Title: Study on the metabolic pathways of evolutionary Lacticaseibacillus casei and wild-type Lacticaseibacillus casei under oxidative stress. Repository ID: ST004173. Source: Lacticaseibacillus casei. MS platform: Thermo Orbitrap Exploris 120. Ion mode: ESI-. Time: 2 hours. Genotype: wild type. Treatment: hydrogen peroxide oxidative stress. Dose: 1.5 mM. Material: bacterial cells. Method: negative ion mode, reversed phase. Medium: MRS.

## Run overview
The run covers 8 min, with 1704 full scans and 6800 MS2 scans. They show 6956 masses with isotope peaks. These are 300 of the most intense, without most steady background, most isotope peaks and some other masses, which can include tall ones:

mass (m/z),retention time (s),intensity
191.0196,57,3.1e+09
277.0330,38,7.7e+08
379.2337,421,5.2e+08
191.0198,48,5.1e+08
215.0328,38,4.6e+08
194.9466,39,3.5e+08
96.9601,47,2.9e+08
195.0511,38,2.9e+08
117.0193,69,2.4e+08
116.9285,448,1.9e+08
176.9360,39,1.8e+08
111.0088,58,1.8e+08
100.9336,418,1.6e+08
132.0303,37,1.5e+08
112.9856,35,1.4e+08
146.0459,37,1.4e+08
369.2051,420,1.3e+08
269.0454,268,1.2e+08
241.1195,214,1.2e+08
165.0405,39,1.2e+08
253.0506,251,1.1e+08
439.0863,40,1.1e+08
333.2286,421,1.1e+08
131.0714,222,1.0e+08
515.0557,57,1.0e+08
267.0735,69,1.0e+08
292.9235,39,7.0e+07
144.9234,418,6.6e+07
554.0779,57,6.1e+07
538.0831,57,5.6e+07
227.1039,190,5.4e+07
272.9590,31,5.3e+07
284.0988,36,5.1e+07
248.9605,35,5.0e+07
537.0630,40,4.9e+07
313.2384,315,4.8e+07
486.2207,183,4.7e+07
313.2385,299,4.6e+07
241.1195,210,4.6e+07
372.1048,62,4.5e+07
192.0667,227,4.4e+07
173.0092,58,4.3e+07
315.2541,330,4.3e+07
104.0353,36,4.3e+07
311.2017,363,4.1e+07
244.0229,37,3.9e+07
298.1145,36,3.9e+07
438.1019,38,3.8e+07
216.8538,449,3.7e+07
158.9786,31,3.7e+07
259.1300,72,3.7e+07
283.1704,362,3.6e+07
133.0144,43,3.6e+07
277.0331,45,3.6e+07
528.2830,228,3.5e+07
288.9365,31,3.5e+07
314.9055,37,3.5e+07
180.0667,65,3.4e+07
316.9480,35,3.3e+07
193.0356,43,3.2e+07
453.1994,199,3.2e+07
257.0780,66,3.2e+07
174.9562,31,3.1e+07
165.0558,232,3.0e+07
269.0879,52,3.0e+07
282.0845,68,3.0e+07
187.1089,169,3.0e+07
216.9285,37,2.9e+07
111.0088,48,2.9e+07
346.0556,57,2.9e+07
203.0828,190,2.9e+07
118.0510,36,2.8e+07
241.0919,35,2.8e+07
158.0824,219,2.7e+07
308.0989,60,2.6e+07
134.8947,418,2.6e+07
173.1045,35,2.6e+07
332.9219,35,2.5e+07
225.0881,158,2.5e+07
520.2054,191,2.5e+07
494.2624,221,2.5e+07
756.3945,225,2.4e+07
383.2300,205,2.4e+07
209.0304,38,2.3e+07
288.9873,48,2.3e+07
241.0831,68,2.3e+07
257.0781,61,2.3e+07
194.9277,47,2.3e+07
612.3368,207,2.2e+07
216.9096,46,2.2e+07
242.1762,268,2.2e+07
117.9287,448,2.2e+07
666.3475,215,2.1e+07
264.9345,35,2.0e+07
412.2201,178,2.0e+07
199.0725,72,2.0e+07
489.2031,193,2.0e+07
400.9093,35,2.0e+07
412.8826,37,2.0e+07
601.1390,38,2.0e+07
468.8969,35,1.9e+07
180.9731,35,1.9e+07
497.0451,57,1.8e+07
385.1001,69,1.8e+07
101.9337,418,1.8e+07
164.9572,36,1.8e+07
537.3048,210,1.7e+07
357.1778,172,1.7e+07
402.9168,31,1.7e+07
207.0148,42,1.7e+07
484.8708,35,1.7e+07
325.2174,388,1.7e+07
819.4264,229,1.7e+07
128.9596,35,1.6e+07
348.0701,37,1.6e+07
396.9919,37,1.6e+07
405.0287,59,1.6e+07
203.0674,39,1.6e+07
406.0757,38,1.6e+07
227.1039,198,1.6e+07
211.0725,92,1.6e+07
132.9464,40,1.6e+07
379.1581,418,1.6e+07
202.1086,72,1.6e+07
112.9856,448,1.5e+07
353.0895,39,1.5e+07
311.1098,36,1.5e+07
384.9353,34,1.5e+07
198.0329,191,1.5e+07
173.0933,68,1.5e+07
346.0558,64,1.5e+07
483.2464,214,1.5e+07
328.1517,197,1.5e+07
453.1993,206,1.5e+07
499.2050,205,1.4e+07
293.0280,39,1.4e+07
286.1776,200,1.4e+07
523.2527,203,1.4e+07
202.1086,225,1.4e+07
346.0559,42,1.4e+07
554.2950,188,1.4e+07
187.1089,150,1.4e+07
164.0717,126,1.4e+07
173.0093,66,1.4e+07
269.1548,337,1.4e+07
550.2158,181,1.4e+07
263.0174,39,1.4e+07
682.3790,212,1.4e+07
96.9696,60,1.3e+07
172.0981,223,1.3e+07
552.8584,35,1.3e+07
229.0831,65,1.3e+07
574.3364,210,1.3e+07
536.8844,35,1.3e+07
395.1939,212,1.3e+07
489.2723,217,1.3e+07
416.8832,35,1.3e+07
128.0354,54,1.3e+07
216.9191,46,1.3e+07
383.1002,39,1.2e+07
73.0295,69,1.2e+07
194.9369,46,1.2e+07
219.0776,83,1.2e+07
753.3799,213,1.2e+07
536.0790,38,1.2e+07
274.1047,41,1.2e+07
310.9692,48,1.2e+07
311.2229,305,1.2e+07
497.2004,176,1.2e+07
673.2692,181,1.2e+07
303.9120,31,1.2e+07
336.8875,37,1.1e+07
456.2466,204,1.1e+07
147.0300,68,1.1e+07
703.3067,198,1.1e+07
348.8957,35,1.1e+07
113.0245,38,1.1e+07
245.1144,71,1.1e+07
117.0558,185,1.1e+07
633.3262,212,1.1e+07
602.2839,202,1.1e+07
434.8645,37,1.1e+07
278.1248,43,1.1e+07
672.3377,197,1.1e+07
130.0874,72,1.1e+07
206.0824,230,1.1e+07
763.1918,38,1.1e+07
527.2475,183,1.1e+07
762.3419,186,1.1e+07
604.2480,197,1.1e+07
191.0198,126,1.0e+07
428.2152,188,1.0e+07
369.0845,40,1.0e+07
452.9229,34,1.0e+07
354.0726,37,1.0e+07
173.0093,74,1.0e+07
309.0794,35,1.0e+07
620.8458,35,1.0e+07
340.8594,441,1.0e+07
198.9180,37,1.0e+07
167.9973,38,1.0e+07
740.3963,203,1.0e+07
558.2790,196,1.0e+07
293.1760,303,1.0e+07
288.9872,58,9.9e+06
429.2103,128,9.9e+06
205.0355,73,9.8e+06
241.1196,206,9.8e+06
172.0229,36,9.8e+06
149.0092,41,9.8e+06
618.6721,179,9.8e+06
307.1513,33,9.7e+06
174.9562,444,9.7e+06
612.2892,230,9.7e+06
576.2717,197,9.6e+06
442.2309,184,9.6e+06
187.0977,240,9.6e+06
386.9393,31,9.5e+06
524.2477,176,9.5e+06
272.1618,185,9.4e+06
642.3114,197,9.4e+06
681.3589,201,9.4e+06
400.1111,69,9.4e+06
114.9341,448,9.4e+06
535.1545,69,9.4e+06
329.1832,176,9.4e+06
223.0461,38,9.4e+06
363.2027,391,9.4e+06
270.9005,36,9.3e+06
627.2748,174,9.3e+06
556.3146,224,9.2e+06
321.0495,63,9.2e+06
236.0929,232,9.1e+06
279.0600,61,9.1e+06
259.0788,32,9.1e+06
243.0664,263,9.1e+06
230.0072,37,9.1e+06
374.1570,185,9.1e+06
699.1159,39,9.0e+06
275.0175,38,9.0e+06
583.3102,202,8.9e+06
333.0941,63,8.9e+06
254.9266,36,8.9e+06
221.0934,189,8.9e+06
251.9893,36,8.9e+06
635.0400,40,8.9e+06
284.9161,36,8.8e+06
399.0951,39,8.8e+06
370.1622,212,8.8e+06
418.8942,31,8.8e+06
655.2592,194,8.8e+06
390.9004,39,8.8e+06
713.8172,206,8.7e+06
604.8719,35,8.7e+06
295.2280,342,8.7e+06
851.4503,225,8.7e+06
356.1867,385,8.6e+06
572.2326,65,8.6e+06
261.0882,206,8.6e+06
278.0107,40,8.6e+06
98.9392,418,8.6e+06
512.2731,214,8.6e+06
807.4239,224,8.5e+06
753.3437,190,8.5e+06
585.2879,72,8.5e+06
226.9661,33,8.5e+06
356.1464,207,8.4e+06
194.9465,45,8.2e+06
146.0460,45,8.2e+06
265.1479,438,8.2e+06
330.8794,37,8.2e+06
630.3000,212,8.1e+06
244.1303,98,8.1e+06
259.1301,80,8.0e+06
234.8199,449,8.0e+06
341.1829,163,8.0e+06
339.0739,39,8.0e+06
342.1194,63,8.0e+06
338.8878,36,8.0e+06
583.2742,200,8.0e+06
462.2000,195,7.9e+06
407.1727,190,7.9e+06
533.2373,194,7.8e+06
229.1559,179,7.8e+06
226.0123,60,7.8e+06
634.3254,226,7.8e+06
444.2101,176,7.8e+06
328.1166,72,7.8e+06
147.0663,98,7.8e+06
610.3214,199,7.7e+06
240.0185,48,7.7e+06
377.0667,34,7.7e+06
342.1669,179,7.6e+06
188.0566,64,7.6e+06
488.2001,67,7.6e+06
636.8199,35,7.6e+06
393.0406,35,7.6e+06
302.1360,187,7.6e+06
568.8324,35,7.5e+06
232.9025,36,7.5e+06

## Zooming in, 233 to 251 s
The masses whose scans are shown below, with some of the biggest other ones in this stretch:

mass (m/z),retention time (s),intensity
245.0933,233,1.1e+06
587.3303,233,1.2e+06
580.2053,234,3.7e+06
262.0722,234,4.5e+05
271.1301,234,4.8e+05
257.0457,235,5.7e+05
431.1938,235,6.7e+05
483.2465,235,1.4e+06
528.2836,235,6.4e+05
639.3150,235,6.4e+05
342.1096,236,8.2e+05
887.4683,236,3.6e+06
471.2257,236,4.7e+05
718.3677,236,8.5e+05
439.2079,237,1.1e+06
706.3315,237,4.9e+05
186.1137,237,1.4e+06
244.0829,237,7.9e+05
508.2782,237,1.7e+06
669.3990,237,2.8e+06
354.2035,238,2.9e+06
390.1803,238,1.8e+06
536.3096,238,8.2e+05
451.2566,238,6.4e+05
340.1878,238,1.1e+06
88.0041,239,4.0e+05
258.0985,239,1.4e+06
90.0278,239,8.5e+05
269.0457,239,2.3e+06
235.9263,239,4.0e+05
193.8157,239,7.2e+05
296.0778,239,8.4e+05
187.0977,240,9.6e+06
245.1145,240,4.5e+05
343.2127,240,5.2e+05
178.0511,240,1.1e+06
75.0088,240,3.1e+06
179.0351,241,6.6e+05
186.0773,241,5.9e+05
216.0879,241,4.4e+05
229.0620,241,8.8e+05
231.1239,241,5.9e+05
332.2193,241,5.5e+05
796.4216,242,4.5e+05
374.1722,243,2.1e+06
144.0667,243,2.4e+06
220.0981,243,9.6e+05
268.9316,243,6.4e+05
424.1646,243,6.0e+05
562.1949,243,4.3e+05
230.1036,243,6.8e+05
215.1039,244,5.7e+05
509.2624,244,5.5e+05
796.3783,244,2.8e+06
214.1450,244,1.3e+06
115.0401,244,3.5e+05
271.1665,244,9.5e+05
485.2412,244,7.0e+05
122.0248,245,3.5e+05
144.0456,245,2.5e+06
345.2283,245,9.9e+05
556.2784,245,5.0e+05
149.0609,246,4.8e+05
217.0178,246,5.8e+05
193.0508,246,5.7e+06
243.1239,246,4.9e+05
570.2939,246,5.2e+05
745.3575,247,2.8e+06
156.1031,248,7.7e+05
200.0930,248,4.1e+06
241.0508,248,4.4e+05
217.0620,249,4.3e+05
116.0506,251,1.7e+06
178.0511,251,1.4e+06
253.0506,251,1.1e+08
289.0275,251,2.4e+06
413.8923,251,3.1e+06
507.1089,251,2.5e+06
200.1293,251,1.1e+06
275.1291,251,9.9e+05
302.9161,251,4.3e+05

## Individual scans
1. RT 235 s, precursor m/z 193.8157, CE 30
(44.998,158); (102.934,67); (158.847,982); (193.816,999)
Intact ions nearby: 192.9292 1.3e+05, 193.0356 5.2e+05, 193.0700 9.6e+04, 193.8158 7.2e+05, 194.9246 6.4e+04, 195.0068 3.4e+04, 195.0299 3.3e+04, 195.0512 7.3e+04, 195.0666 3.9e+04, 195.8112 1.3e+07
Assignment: Reads as inorganic or metal-containing ion. (p = 0.80)

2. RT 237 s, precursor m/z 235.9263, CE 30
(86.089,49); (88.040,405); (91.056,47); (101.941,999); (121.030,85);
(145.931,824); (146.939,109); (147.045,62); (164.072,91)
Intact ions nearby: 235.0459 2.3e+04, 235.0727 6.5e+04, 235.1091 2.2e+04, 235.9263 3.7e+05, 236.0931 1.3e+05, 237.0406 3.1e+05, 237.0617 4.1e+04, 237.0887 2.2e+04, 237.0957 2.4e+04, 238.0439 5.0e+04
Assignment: Reads as inorganic or metal-containing ion. (p = 0.80)

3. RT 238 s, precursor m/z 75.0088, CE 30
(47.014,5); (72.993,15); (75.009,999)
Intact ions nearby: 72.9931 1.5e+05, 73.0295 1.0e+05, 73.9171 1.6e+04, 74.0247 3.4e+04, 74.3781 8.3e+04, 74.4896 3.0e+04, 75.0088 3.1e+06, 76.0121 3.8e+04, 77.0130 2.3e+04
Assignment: Ion formula C2H3O3-; adduct and structure open. May be an in-source fragment.

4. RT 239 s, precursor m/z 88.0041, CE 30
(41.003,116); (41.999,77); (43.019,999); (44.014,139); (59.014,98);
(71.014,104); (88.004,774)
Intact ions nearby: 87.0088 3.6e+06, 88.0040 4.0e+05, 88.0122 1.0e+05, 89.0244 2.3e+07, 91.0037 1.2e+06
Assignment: Neutral losses: CO2 to 44.014. Small ions: 41.003 C2HO-.

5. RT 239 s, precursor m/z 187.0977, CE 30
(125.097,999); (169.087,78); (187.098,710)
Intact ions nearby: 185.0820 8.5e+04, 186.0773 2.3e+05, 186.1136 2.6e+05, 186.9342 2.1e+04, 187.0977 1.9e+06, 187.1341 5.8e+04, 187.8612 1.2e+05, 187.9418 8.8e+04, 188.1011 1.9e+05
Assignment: C9H15O4-; most likely C9H16O4 as [M-H]-. No structure assigned. (p = 0.89).
Possible structures for C9H16O4 [M-H]- (probability):
Azelaic acid, O=C(O)CCCCCCCC(=O)O (0.29)
not listed (0.71)
Peaks:
187.098: C9H15O4- precursor
169.087: C9H13O3- (loss of H2O)
125.097: C8H13O- (loss of CH2O3)

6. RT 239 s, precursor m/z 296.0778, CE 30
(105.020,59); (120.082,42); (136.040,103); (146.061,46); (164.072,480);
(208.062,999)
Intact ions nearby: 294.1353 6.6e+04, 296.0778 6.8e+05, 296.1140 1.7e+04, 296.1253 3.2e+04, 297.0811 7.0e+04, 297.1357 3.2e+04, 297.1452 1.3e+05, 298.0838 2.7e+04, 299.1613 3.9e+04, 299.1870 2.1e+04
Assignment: C13H14NO7-; most likely C13H15NO7 as [M-H]-. No structure assigned. (p = 1.00).
Peaks:
208.062: C10H10NO4- (loss of C3H4O3)
164.072: C9H10NO2-
146.061: C9H8NO-
136.040: C7H6NO2-
120.082: C8H10N-
105.020: C3H5O4-

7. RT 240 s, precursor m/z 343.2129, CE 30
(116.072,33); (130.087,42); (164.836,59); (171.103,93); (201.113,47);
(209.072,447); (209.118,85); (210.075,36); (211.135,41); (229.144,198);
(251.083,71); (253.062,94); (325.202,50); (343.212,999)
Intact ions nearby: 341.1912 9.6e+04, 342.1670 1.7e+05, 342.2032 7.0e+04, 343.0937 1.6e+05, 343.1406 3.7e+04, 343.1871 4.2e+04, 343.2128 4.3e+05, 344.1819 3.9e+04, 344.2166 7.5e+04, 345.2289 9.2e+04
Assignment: Ion formula C18H31O6-; adduct and structure open.

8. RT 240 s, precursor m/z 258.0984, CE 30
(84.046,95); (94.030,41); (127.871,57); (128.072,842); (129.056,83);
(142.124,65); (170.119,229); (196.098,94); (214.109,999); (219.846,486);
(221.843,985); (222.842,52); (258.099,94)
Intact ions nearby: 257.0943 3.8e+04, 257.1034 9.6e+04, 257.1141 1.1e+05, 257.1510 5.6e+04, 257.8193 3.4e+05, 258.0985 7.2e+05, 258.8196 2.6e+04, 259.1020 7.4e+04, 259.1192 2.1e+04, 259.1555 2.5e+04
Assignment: C11H16NO6-; most likely C11H17NO6 as [M-H]-. No structure assigned. (p = 0.98). Class: Carboxylic acids and derivatives.
Peaks:
258.099: C11H16NO6- precursor
214.109: C10H16NO4- (loss of CO2)
196.098: C10H14NO3- (loss of CH2O3)
170.119: C9H16NO2- (loss of C2O4)
142.124: C8H16NO-
129.056: C6H9O3-
128.072: C6H10NO2-
94.030: C5H4NO-
84.046: C4H6NO-

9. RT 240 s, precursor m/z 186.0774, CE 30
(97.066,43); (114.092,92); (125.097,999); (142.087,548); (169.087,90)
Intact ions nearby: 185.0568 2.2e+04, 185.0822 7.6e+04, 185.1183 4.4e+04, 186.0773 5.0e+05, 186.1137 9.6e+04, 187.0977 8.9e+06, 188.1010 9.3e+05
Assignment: Ion formula probably C8H12NO4-. Some main peaks are unassigned, so the spectrum may be mixed.

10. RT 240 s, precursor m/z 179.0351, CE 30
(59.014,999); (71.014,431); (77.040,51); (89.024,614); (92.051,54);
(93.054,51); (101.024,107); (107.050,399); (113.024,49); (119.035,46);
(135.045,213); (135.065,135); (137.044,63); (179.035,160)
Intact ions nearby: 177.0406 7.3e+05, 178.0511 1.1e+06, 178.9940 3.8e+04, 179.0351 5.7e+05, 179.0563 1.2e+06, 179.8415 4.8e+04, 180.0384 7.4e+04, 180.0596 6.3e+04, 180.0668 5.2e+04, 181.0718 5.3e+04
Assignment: Ion formula C9H7O4-; adduct and structure open. (p = 1.00).
Peaks:
179.035: C9H7O4- precursor
135.045: C8H7O2- (loss of CO2)
113.024: C5H5O3- (loss of C4H2O)
107.050: C7H7O- (loss of C2O3)
77.040: C6H5-
71.014: C3H3O2-
59.014: C2H3O2-

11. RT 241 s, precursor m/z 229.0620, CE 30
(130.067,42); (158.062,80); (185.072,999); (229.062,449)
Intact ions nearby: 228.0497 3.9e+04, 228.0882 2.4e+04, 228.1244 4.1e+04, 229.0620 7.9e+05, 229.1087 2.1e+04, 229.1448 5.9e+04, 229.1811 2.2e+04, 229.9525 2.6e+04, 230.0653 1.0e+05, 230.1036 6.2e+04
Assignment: C12H9N2O3-; most likely C12H10N2O3 as [M-H]-. No structure assigned. (p = 0.98).
Possible structures for C12H10N2O3 [M-H]- (probability):
O=C1NC(C(=O)O)Cc2c[nH]c3cccc1c23 (0.25)
O=C1NC(C(=O)O)Cc2c1[nH]c1ccccc21 (0.21)
not listed (0.54)
Peaks:
229.062: C12H9N2O3- precursor
185.072: C11H9N2O- (loss of CO2)
158.062: C10H8NO- (loss of C2HNO2)
130.067: C9H8N- (loss of C3HNO3)

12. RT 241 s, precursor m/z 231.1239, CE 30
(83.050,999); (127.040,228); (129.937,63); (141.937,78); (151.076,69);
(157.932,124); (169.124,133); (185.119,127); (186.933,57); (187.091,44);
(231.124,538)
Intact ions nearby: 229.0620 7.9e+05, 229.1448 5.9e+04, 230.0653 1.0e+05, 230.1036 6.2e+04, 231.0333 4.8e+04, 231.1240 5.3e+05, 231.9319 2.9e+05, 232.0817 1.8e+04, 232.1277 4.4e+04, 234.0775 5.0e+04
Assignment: Ion formula C11H19O5-; adduct and structure open. (p = 1.00).
Peaks:
231.124: C11H19O5- precursor
185.119: C10H17O3- (loss of CH2O2)
169.124: C10H17O2- (loss of CH2O3)
151.076: C9H11O2-
127.040: C6H7O3-
83.050: C5H7O-

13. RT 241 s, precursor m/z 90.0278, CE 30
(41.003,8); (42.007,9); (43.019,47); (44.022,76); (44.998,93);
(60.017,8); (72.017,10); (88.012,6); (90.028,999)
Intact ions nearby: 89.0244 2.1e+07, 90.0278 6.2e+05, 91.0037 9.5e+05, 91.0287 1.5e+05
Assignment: Ion formula C3H5O3-; adduct and structure open. The selected precursor is its M+1 isotope peak. (p = 0.98)

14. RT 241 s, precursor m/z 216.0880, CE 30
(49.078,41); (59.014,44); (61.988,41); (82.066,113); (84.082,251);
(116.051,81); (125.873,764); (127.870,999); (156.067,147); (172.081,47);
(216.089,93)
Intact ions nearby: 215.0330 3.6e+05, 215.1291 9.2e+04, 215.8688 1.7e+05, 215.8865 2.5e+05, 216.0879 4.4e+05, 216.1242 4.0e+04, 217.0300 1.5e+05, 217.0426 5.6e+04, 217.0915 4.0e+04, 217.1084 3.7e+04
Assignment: Ion formula C9H14NO5-; adduct and structure open. Some main peaks are unassigned, so the spectrum may be mixed. The spectrum may be mixed.

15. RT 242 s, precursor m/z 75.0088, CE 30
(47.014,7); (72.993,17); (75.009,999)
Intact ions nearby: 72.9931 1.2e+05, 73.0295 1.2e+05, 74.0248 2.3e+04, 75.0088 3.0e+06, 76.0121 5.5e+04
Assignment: Ion formula C2H3O3-; adduct and structure open. May be an in-source fragment.

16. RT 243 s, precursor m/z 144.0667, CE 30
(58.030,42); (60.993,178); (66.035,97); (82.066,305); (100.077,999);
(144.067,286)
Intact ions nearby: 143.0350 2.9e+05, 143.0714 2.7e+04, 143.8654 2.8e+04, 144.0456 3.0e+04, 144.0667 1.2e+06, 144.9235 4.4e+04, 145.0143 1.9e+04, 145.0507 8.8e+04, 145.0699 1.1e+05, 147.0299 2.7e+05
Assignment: C6H10NO3-; most likely C6H11NO3 as [M-H]-. No structure assigned. (p = 0.98).
Possible structures for C6H11NO3 [M-H]- (probability):
2-(hydroxyimino)isohexanoic acid, CC(C)CC(=NO)C(=O)O (0.37)
not listed (0.63)
Peaks:
144.067: C6H10NO3- precursor
100.077: C5H10NO- (loss of CO2)
82.066: C5H8N- (loss of CH2O3)
66.035: C4H4N- (loss of C2H6O3)
60.993: CHO3- (loss of C5H9N)
58.030: C2H4NO- (loss of C4H6O2)

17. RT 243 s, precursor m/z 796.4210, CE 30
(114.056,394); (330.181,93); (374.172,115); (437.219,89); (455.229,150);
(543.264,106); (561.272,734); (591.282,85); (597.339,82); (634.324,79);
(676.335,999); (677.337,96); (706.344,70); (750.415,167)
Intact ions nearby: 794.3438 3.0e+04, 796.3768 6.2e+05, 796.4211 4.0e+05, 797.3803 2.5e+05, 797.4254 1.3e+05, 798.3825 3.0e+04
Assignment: Small ions: 114.056 C5H8NO2-. The spectrum may be mixed.

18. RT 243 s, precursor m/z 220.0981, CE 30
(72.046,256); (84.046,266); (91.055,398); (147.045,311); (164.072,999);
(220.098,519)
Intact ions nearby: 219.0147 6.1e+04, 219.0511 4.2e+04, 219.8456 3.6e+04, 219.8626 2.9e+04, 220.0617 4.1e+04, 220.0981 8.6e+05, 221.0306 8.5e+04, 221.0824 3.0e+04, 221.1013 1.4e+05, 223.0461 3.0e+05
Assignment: C12H15NO3, seen as [M-H]-; assigned to 3-phenyl-2-(propanoylamino)propanoic acid, CCC(=O)NC(Cc1ccccc1)C(=O)O. (p = 0.93). Class: Carboxylic acids and derivatives.
Possible structures for C12H15NO3 [M-H]- (probability):
3-phenyl-2-(propanoylamino)propanoic acid, CCC(=O)NC(Cc1ccccc1)C(=O)O (0.93)
not listed (0.07)
Peaks:
220.098: C12H14NO3- precursor
164.072: C9H10NO2- (piece *NC(Cc1ccccc1)C(=O)O)
147.045: C9H7O2- (piece *C(Cc1ccccc1)C(=O)O)
91.055: C7H7- (piece *Cc1ccccc1)
84.046: C4H6NO-
72.046: C3H6NO-

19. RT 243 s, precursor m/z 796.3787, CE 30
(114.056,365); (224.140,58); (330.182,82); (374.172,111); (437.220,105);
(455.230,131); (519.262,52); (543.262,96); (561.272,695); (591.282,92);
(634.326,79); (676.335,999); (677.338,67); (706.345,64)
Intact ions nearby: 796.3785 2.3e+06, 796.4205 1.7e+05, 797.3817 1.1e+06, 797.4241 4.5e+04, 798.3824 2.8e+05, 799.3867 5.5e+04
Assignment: C40H54N5O12-; most likely C40H55N5O12 as [M-H]-. No structure assigned. (p = 0.75).
Peaks:
706.345: C37H48N5O9- (loss of C3H6O3)
634.326: C34H44N5O7-
374.172: C19H24N3O5-
330.182: C18H24N3O3-
224.140: C11H18N3O2-
114.056: C5H8NO2-

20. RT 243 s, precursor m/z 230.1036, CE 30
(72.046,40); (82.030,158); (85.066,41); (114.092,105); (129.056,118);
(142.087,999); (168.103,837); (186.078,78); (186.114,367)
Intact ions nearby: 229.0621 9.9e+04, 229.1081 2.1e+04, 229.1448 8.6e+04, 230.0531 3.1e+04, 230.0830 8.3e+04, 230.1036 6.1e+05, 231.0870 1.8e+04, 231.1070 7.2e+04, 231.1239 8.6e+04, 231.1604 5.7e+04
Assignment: C10H16NO5-; most likely C10H17NO5 as [M-H]-. No structure assigned. (p = 0.99). Class: Carboxylic acids and derivatives.
Peaks:
186.114: C9H16NO3- (loss of CO2)
186.078: C8H12NO4- (loss of C2H4O)
168.103: C9H14NO2- (loss of CH2O3)
142.087: C7H12NO2- (loss of C3H4O3)
129.056: C6H9O3-
114.092: C6H12NO-
85.066: C5H9O-
82.030: C4H4NO-
72.046: C3H6NO-

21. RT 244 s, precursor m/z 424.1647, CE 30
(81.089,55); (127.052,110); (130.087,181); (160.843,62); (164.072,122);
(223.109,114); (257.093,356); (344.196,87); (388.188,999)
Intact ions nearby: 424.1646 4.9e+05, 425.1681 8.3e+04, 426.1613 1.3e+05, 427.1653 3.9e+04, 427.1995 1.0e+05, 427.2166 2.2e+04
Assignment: Ion formula probably C20H27ClN3O5-. (p = 0.51).
Peaks:
388.188: C20H26N3O5- (loss of HCl)
257.093: C14H13N2O3-
223.109: C11H15N2O3-
164.072: C9H10NO2-
130.087: C6H12NO2-
127.052: C5H7N2O2-

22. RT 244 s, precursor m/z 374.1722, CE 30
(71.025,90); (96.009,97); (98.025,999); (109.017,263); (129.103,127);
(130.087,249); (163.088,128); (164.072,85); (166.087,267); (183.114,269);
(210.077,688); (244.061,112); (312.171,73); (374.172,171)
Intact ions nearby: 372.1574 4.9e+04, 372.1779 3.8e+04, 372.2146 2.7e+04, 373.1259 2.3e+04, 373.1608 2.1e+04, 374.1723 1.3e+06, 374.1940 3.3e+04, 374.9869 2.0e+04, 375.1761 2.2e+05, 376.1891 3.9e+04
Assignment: Comes out with scan 19, whose fragments include this mass, so it may be a piece broken off in the ion source. From this scan alone: C19H24N3O5-; most likely C19H25N3O5 as [M-H]-. No structure assigned. (p = 0.87). Class: Carboxylic acids and derivatives.
Peaks:
374.172: C19H24N3O5- precursor
244.061: C13H10NO4-
210.077: C10H12NO4-
183.114: C9H15N2O2-
166.087: C9H12NO2-
164.072: C9H10NO2-
163.088: C9H11N2O-
130.087: C6H12NO2-
129.103: C6H13N2O-
109.017: C5H3NO2-•
98.025: C4H4NO2-
96.009: C4H2NO2-
71.025: C2H3N2O-

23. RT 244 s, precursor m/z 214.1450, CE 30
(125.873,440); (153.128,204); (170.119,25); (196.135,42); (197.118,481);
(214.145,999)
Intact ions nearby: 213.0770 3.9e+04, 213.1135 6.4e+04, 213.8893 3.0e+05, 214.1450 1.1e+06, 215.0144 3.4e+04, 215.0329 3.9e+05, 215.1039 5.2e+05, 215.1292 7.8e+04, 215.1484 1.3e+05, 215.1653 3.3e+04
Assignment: C11H20NO3-; most likely C11H21NO3 as [M-H]-. No structure assigned. (p = 0.98).
Peaks:
214.145: C11H20NO3- precursor
197.118: C11H17O3- (loss of NH3)
196.135: C11H18NO2- (loss of H2O)
170.119: C9H16NO2- (loss of C2H4O)
153.128: C10H17O- (loss of CH3NO2)

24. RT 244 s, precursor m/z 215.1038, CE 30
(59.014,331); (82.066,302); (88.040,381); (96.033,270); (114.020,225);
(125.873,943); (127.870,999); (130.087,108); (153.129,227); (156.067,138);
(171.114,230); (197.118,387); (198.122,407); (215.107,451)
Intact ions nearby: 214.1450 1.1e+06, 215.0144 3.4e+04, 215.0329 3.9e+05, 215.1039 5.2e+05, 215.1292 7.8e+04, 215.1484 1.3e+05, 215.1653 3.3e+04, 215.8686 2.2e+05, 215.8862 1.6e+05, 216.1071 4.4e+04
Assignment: C9H15N2O4-; most likely C9H16N2O4 as [M-H]-. No structure assigned. The spectrum may be mixed.

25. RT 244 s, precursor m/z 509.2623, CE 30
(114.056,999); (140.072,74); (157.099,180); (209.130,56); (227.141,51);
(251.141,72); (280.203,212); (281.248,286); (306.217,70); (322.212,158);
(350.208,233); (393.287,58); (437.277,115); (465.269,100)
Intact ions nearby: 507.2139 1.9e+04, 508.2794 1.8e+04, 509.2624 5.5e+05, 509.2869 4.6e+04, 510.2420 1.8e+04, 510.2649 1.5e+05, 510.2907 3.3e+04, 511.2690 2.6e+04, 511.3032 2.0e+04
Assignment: C24H37N4O8-; most likely C24H38N4O8 as [M-H]-. No structure assigned. (p = 0.87). Class: Carboxylic acids and derivatives.
Peaks:
437.277: C22H37N4O5- (loss of C2O3)
393.287: C21H37N4O3-
350.208: C18H28N3O4-
281.248: C18H33O2-
280.203: C15H26N3O2-
251.141: C13H19N2O3-
227.141: C11H19N2O3-
209.130: C11H17N2O2-
157.099: C7H13N2O2-
140.072: C7H10NO2-
114.056: C5H8NO2-

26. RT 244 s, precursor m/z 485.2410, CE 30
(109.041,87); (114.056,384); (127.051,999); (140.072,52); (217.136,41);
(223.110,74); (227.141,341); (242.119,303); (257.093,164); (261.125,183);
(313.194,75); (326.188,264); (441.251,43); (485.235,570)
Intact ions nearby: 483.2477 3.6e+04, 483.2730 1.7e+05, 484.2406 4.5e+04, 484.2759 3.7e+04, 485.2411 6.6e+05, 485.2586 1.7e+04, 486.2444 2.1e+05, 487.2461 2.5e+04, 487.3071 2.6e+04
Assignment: Formula candidates: C25H33N4O6-, score 0.24. Small ions: 140.072 C7H10NO2-, 127.051 C5H7N2O2-, 114.056 C5H8NO2-, 109.041 C5H5N2O-.

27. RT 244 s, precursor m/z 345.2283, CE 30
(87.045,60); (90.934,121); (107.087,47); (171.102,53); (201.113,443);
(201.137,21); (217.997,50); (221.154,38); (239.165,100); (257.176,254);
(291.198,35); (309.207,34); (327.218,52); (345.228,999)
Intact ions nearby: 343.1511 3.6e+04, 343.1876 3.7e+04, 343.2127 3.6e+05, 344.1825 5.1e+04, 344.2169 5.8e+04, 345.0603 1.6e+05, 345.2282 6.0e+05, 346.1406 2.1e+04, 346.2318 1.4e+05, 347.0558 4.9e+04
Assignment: A weak lead: FA 18:1;O4, C18H34O6, [M-H]-. (p = 0.63).
Peaks:
345.228: C18H33O6- precursor
327.218: C18H31O5- (loss of H2O)
309.207: C18H29O4- (loss of 2 H2O)
257.176: C14H25O4- (loss of C4H8O2)
239.165: C14H23O3-
201.113: C10H17O4-
171.102: C9H15O3-
107.087: C8H11-
87.045: C4H7O2-

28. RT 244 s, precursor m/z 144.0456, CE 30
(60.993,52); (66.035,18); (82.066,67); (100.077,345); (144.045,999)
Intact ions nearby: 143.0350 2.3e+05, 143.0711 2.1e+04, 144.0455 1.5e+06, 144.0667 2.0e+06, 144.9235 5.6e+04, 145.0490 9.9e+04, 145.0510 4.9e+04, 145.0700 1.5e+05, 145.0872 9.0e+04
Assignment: Ion formula probably C9H6NO-. The spectrum may be mixed.

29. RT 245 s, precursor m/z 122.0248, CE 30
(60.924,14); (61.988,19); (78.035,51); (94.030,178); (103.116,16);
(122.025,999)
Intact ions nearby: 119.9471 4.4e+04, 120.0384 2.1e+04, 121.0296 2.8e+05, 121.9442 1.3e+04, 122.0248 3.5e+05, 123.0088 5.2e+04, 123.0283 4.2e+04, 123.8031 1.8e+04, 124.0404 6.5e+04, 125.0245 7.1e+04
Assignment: Ion formula C6H4NO2-; adduct and structure open. (p = 1.00). Class: Pyridines and derivatives.
Peaks:
122.025: C6H4NO2- precursor
94.030: C5H4NO- (loss of CO)
78.035: C5H4N- (loss of CO2)

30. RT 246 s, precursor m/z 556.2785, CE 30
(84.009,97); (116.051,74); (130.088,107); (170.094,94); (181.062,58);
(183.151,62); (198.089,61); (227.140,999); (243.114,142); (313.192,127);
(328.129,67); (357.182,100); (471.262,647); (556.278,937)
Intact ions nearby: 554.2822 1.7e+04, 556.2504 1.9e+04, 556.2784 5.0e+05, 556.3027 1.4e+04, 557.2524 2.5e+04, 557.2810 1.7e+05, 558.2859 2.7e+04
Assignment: C28H38N5O7-; most likely C28H39N5O7 as [M-H]-. No structure assigned. (p = 0.84).
Possible structures for C28H39N5O7 [M-H]- (probability):
CC(C)CC(NC(=O)C1CCCN1C(=O)C(Cc1ccccc1)NC(=O)C1CCCN1C(=O)CNC=O)C(=O)O (in silico) (0.06)
CCC(C)C(NC(=O)C1CCCN1C(=O)C(Cc1ccccc1)NC(=O)C1CCCN1C(=O)CNC=O)C(=O)O (in silico) (0.04)
not listed (0.90)
Peaks:
556.278: C28H38N5O7- precursor
471.262: C25H35N4O5- (loss of C3H3NO2)
357.182: C20H25N2O4-
313.192: C19H25N2O2-
243.114: C14H15N2O2-
227.140: C11H19N2O3-
198.089: C8H12N3O3-
183.151: C10H19N2O-
181.062: C8H9N2O3-
170.094: C7H12N3O2-
130.088: C6H12NO2-
116.051: C8H6N-
84.009: C3H2NO2-

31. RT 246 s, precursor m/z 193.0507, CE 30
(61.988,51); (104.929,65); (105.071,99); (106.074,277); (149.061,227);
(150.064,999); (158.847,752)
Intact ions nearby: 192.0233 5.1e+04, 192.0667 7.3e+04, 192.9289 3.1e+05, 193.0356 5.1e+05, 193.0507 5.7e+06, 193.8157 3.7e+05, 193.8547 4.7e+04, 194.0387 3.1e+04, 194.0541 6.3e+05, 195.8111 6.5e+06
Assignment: C10H9O4-; most likely C10H10O4 as [M-H]-. No structure assigned. Some main peaks are unassigned, so the spectrum may be mixed.

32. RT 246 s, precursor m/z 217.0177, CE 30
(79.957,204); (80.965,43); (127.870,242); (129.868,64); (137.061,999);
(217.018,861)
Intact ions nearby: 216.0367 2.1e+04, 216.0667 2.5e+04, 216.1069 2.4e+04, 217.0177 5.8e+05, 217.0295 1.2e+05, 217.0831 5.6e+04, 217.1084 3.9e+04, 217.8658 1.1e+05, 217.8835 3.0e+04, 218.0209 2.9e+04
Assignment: C8H9O5S-; most likely C8H10O5S as [M-H]-. No structure assigned. (p = 1.00). Class: Organic sulfuric acids and derivatives.
Possible structures for C8H10O5S [M-H]- (probability):
Tyrosol 4-sulfate, O=S(=O)(O)Oc1ccc(CCO)cc1 (0.22)
(5-ethyl-2-hydroxyphenyl)oxidanesulfonic acid, CCc1ccc(O)c(OS(=O)(=O)O)c1 (0.06)
2-(methoxymethyl)phenyl hydrogen sulfate, COCc1ccccc1OS(=O)(=O)O (0.03)
not listed (0.69)
Peaks:
217.018: C8H9O5S- precursor
137.061: C8H9O2- (loss of SO3)
80.965: HO3S-

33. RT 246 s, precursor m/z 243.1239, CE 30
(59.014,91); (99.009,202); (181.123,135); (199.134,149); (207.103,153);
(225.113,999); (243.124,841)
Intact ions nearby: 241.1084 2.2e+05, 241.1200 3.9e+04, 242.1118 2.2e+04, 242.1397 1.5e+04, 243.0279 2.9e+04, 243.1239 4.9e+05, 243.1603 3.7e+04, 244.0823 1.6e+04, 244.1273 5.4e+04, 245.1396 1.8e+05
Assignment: Neutral formula C12H20O5 ([M-H]-); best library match 4-Oxododecanedioic acid, SMILES O=C(O)CCCCCCCC(=O)CCC(=O)O. In shorthand, FA 12:2;O3. (Keto acids and derivatives).
Peaks:
243.124: C12H19O5- precursor
225.113: C12H17O4- (loss of H2O)
207.103: C12H15O3- (loss of 2 H2O)
199.134: C11H19O3- (loss of CO2)
181.123: C11H17O2- (loss of CH2O3)
99.009: C4H3O3- (piece *C(=O)CCC(=O)O)

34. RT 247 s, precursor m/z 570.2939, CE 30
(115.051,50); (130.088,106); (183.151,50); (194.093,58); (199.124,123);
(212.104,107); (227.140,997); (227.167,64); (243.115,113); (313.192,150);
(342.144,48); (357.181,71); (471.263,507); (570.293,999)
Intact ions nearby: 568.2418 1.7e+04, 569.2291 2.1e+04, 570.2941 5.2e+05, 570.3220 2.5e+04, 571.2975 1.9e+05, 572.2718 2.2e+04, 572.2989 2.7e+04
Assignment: C29H40N5O7-; most likely C29H41N5O7 as [M-H]-. No structure assigned. (p = 1.00).
Peaks:
570.293: C29H40N5O7- precursor
313.192: C19H25N2O2-
243.115: C14H15N2O2-
227.140: C11H19N2O3-
212.104: C9H14N3O3-
199.124: C13H15N2-
194.093: C9H12N3O2-
183.151: C10H19N2O-
130.088: C6H12NO2-
115.051: C4H7N2O2-

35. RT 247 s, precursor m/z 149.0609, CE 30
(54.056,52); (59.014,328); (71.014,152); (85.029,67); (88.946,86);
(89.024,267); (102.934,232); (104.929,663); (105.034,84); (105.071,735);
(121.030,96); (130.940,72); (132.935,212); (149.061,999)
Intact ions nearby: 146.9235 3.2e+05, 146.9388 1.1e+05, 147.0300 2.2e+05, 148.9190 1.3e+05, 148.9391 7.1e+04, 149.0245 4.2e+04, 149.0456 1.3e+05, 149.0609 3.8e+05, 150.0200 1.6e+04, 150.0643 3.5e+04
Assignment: Comes out with scan 31, which has this ion among its fragments, so it may be a piece broken off in the ion source. Going by this scan only: C9H9O2-; most likely C9H10O2 as [M-H]-. No structure assigned.

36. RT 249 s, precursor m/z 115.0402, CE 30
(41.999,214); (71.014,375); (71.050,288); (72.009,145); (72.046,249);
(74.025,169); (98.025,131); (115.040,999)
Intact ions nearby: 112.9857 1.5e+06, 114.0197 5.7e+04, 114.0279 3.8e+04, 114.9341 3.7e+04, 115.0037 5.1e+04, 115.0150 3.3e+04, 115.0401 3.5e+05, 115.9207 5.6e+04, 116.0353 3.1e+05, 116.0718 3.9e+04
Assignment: C5H7O3-; most likely C5H8O3 as [M-H]-. No structure assigned.

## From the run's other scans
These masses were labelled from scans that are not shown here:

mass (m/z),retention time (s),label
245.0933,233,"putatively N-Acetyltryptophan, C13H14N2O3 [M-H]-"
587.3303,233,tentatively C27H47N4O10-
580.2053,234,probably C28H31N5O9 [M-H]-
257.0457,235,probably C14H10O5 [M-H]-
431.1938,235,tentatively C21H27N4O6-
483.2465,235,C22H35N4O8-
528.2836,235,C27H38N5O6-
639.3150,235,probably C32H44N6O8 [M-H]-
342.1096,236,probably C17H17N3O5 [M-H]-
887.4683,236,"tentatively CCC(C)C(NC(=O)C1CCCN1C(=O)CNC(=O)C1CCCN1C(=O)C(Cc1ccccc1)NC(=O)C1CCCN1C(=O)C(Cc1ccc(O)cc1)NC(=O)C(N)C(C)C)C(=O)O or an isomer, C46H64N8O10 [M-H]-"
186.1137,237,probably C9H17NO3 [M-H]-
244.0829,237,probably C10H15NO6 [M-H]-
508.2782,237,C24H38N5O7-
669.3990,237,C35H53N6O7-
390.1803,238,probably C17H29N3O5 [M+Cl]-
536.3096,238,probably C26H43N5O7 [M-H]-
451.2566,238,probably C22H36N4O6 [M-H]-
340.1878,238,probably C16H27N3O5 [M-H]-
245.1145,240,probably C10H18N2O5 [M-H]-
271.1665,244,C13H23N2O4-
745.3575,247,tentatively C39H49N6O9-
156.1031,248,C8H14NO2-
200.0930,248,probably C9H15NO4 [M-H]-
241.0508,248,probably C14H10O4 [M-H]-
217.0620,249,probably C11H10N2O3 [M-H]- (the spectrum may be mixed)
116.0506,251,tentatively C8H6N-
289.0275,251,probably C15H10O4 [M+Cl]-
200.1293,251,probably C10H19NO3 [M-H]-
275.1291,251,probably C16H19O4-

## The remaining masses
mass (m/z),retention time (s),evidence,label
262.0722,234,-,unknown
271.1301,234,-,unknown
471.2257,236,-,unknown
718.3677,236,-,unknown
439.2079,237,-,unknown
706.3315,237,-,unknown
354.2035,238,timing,probably [M-H]- of the molecule that gives 390.1803 (C17H29N3O5)
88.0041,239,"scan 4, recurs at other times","unknown (perhaps background, or a peak's tail)"
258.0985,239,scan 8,probably C11H17NO6 [M-H]-
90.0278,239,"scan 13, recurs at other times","perhaps an isotope peak of C3H5O3- (perhaps background, or a peak's tail)"
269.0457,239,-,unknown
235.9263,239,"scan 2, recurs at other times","probably an inorganic or metal-containing ion (perhaps background, or a peak's tail)"
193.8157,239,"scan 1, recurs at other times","probably an inorganic or metal-containing ion (perhaps background, or a peak's tail)"
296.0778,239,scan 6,probably C13H15NO7 [M-H]-
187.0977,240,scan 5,probably C9H16O4 [M-H]-
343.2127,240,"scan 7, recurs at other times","probably C18H31O6- (perhaps background, or a peak's tail)"
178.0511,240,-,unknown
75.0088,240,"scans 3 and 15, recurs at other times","probably C2H3O3- (perhaps background, or a peak's tail)"
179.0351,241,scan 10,C9H7O4-
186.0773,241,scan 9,tentatively C8H12NO4- (the spectrum may be mixed)
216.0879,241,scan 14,probably C9H14NO5- (the spectrum may be mixed)
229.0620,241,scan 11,probably C12H10N2O3 [M-H]-
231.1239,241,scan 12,C11H19O5-
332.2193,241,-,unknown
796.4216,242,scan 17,unknown
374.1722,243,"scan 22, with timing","C19H24N3O5-, probably an in-source fragment of the molecule that gives 796.3783 (C40H55N5O12)"
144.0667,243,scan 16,probably C6H11NO3 [M-H]-
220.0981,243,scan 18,"3-phenyl-2-(propanoylamino)propanoic acid, C12H15NO3 [M-H]-"
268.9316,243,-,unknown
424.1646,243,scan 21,tentatively C20H27ClN3O5-
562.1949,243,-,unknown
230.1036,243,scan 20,probably C10H17NO5 [M-H]-
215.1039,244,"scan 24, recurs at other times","probably C9H16N2O4 [M-H]- (the spectrum may be mixed) (perhaps background, or a peak's tail)"
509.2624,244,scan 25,probably C24H38N4O8 [M-H]-
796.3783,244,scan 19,probably C40H55N5O12 [M-H]-
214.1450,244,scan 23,probably C11H21NO3 [M-H]-
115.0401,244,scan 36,probably C5H8O3 [M-H]-
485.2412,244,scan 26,unknown
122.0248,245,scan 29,C6H4NO2-
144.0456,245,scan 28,tentatively C9H6NO- (the spectrum may be mixed)
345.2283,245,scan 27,"tentatively FA 18:1;O4, C18H34O6 [M-H]-"
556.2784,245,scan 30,probably C28H39N5O7 [M-H]-
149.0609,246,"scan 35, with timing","C9H9O2-, probably an in-source fragment of the molecule that gives 193.0508 (C10H10O4)"
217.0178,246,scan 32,probably C8H10O5S [M-H]-
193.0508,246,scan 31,probably C10H10O4 [M-H]- (the spectrum may be mixed)
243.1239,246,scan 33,"putatively 4-Oxododecanedioic acid, C12H20O5 [M-H]-"
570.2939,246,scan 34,probably C29H41N5O7 [M-H]-
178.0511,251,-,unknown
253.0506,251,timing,probably [M-H]- of the molecule that gives 289.0275 (C15H10O4)
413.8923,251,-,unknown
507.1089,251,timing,probably [2M-H]- of the molecule that gives 289.0275 (C15H10O4)
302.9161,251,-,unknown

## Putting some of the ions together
- At 238 s, 2 masses probably come from one molecule, C17H29N3O5: 390.1803 [M+Cl]- and 354.2035 [M-H]-.
- At 244 s, 2 masses probably come from one molecule, C40H55N5O12: 796.3783 [M-H]- and 374.1722 fragment.
- At 246 s, 2 masses probably come from one molecule, C10H10O4: 193.0508 [M-H]- and 149.0609 fragment.
- At 251 s, 3 masses probably come from one molecule, C15H10O4: 289.0275 [M+Cl]-, 253.0506 [M-H]- and 507.1089 [2M-H]-.